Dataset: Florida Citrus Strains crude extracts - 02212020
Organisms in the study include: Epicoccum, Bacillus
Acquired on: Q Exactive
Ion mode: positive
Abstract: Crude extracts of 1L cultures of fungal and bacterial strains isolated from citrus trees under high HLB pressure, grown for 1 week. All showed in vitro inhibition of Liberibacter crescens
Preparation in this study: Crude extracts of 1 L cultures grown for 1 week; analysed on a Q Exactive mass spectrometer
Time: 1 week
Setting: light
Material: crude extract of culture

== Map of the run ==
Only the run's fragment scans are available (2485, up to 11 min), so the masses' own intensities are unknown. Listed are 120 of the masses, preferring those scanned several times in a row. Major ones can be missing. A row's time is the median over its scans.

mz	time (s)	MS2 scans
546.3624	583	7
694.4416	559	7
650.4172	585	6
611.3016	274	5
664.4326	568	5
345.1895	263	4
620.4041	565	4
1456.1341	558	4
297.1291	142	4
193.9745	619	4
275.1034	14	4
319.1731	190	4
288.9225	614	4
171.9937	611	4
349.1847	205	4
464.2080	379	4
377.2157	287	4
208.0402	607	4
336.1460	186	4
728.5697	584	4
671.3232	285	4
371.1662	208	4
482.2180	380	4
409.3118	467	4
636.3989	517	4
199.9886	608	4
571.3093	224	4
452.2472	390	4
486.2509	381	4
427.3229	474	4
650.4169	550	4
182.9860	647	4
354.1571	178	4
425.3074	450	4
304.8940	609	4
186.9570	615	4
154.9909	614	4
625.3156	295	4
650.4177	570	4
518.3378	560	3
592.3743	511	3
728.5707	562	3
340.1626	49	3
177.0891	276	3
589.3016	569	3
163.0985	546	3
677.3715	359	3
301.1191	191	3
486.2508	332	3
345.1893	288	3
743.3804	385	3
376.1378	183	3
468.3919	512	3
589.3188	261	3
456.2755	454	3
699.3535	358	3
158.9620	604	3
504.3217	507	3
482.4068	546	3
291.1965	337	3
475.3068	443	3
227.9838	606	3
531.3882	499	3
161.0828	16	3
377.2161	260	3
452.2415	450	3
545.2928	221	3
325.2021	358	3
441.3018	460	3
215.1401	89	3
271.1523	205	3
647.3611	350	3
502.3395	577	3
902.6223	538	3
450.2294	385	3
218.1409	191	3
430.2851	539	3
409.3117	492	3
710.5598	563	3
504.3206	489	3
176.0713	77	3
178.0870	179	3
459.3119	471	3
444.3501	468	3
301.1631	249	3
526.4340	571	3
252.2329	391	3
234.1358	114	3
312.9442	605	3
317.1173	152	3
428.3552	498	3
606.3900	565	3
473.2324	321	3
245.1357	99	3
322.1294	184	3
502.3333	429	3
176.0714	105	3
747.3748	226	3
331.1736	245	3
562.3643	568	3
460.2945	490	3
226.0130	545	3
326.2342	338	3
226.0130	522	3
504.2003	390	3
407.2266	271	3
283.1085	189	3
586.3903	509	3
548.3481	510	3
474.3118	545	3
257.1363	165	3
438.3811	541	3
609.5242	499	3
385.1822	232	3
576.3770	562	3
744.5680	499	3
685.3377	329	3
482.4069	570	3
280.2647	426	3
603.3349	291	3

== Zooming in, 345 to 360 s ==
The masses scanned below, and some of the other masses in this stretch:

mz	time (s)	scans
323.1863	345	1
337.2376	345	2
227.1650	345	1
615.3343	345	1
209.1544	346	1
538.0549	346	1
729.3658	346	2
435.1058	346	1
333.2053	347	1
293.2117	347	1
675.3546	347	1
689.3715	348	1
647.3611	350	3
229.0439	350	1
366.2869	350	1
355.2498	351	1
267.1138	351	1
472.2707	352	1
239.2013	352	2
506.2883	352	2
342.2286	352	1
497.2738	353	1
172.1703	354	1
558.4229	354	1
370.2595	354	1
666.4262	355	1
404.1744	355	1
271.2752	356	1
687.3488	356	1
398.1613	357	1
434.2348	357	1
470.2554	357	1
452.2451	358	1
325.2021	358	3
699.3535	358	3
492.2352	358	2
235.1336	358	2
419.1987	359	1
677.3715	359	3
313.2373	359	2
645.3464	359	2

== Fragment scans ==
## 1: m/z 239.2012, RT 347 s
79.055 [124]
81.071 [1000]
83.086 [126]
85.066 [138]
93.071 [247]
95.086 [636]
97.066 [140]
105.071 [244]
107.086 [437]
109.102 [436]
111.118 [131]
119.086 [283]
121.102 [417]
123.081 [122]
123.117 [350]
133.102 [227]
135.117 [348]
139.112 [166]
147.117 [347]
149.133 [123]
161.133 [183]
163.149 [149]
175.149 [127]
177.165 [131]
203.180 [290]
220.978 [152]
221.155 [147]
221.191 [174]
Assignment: Ion formula C15H27O2+; adduct and structure open.

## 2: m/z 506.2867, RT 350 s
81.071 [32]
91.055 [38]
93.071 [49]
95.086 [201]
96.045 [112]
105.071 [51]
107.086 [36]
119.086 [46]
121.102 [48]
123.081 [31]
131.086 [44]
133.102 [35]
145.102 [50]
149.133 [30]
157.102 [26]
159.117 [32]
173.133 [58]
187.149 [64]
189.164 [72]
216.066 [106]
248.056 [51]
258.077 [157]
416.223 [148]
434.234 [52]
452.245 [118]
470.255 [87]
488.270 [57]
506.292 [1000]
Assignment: Candidate ion formulas, none certain: C22H46NNaO8P+ 0.16. Small ions: 173.133 C13H17+, 145.102 C11H13+, 105.071 C8H9+, 96.045 C5H6NO+, 95.086 C7H11+.

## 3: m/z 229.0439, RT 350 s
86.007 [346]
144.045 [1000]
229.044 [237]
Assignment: [M+H]+ of C12H8N2OS, probably Indothiazinone, O=C(c1nccs1)c1c[nH]c2ccccc12. Class: Indoles and derivatives.
Chance of each structure for C12H8N2OS [M+H]+: Indothiazinone, O=C(c1nccs1)c1c[nH]c2ccccc12, p=0.80; not listed, p=0.20

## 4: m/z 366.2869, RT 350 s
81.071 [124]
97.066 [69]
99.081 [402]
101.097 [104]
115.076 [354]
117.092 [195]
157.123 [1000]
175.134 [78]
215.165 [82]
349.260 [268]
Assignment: Likely formula C18H36O6 ([M+NH4]+, ion C18H40NO6+).
Chance of each structure for C18H36O6 [M+NH4]+: C=CCOCC(C)OCC(C)OCC(C)OCC(C)OCC(C)O, p=0.17; CC1COC(C)COC(C)COC(C)COC(C)COC(C)CO1, p=0.11; 1,5,9,13,17,21-hexaoxacyclotetracosane, C1COCCCOCCCOCCCOCCCOCCCOC1, p=0.07; C=CCOC(C)COC(C)COC(C)COC(C)COC(C)CO, p=0.04; not listed, p=0.61

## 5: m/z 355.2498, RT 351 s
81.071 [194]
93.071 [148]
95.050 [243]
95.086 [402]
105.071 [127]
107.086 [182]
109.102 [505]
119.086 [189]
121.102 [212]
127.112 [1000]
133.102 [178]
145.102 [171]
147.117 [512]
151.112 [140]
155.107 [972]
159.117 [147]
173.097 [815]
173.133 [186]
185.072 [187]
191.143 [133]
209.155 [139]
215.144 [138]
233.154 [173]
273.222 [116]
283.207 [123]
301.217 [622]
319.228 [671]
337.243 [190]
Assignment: Likely formula C20H34O5 ([M+H]+, ion C20H35O5+).

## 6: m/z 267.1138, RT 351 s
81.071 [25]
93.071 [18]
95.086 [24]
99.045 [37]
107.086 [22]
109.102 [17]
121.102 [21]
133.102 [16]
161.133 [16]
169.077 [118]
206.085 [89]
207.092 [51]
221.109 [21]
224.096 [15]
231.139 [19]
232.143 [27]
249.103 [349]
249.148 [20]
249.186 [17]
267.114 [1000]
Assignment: Likely formula C16H14N2O2 ([M+H]+, ion C16H15N2O2+).
Chance of each structure for C16H14N2O2 [M+H]+: CC(=O)CCC(=O)c1nccc2c1[nH]c1ccccc12 (in silico), p=0.12; not listed, p=0.88

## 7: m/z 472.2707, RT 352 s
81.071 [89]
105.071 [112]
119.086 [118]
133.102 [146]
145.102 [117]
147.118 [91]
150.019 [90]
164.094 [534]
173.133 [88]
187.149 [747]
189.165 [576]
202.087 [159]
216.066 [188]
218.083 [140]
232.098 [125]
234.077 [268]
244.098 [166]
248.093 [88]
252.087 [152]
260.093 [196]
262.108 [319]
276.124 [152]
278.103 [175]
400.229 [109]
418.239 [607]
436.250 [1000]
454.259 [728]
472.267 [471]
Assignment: Ion formula C27H38NO6+; adduct and structure open.

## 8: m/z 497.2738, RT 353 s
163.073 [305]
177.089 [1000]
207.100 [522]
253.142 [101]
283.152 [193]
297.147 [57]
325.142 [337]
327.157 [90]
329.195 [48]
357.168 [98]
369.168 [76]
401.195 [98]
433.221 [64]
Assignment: No confident match or formula.

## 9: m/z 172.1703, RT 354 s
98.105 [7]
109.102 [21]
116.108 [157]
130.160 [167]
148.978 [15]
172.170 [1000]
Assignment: Likely formula C10H21NO ([M+H]+, ion C10H22NO+). Class: Carboxylic acids and derivatives.
Chance of each structure for C10H21NO [M+H]+: N,N-Dibutylacetamide, CCCCN(CCCC)C(C)=O, p=0.17; not listed, p=0.83

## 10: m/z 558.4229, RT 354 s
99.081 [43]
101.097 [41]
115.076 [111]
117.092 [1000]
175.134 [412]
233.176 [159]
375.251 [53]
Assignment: Tentatively PPG (9), CC(O)COC(C)COC(C)COC(C)COC(C)COC(C)COC(C)COC(C)COC(C)CO (C27H56O10, [M+NH4]+). Class: Organooxygen compounds.
Chance of each structure for C27H56O10 [M+NH4]+: PPG (9), CC(O)COC(C)COC(C)COC(C)COC(C)COC(C)COC(C)COC(C)COC(C)CO, p=0.67; not listed, p=0.33

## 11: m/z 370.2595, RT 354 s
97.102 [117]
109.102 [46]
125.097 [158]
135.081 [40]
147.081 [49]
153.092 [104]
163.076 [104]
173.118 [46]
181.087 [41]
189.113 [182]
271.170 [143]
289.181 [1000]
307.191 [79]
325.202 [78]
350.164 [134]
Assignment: Likely formula C20H32O5 ([M+NH4]+, ion C20H36NO5+).

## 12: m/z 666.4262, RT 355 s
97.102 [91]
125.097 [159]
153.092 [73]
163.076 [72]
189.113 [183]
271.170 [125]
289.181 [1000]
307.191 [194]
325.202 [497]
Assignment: Candidate ion formulas, none certain: C36H60NO10+ 0.15. Small ions: 125.097 C8H13O+, 97.102 C7H13+.

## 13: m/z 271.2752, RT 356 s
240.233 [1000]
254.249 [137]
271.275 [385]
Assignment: Likely formula C16H34N2O ([M+H]+, ion C16H35N2O+).
Chance of each structure for C16H34N2O [M+H]+: N-[3-(methylamino)propyl]dodecanamide, CCCCCCCCCCCC(=O)NCCCNC, p=0.50; not listed, p=0.50

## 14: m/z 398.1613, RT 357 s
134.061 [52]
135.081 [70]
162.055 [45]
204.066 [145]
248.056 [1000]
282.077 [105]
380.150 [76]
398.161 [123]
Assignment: Best ion formula, uncertain: C22H24NO6+.

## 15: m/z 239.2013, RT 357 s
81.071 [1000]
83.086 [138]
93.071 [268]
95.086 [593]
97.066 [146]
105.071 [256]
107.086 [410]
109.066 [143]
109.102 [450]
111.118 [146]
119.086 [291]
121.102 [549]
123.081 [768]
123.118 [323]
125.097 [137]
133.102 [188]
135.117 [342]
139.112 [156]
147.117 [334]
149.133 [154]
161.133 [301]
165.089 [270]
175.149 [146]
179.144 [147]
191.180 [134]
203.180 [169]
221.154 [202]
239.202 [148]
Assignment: Ion formula C15H27O2+; adduct and structure open.

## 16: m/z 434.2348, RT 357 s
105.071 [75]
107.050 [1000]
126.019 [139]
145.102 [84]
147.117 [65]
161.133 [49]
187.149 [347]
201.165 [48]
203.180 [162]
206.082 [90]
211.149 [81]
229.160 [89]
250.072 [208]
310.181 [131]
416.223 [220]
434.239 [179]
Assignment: Ion formula C27H32NO4+; adduct and structure open.

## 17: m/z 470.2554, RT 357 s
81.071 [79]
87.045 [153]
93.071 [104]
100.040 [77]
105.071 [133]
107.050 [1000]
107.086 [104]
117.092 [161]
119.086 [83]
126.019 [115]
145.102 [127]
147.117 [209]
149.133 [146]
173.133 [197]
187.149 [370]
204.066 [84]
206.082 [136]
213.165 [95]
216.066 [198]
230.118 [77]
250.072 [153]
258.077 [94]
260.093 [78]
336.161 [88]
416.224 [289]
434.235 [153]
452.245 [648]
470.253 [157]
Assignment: Ion formula C27H36NO6+; adduct and structure open.

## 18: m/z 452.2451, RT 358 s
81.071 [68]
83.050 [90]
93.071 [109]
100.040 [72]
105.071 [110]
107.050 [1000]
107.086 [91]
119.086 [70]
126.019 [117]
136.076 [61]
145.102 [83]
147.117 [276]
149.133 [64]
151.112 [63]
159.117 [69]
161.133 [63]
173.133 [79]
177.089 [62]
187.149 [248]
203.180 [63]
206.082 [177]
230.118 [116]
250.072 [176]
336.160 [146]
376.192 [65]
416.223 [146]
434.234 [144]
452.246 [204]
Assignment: Ion formula C27H34NO5+; adduct and structure open.

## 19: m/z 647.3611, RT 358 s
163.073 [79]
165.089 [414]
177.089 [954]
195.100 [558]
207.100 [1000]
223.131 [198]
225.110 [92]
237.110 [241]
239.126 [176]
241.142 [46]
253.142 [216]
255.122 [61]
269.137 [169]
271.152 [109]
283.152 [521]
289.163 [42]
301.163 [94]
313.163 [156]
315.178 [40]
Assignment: Best ion formula, uncertain: C24H47N12O9+.
Chance of each structure for C24H46N12O9 [M+H]+: COCN(COC)c1nc(NCOCNc2nc(N(COC)COC)nc(N(COC)COC)n2)nc(N(COC)COC)n1, p=0.33; not listed, p=0.67

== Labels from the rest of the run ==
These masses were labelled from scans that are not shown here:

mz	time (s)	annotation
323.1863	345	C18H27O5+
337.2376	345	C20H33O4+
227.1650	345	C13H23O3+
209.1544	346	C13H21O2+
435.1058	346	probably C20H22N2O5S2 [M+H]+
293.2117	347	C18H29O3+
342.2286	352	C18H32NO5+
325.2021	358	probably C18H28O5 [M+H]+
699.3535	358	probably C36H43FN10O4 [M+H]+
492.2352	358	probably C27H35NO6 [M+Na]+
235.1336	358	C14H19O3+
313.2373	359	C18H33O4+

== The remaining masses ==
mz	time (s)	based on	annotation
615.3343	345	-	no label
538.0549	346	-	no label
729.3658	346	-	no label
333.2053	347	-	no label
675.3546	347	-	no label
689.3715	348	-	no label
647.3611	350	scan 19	tentatively C24H47N12O9+
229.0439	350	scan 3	likely Indothiazinone, C12H8N2OS [M+H]+
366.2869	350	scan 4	probably C18H36O6 [M+NH4]+
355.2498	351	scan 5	probably C20H34O5 [M+H]+
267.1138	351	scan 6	probably C16H14N2O2 [M+H]+
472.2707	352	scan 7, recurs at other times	C27H38NO6+ (perhaps background, or a peak's tail)
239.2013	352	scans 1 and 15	C15H27O2+
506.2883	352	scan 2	no label
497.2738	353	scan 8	no label
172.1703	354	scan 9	probably C10H21NO [M+H]+
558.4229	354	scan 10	tentatively PPG (9), C27H56O10 [M+NH4]+, usually a lab contaminant
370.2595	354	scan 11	probably C20H32O5 [M+NH4]+
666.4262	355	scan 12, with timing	probably [2M+NH4]+ of the molecule that gives 325.2021 (C18H28O5)
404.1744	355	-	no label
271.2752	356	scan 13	probably C16H34N2O [M+H]+
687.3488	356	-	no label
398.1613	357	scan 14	tentatively C22H24NO6+
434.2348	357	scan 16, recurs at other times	C27H32NO4+ (perhaps background, or a peak's tail)
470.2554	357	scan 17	C27H36NO6+
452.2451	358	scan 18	C27H34NO5+
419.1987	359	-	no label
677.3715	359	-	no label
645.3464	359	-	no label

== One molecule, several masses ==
- At 358 s, 2 masses probably come from one molecule, C18H28O5: 325.2021 [M+H]+ and 666.4262 [2M+NH4]+.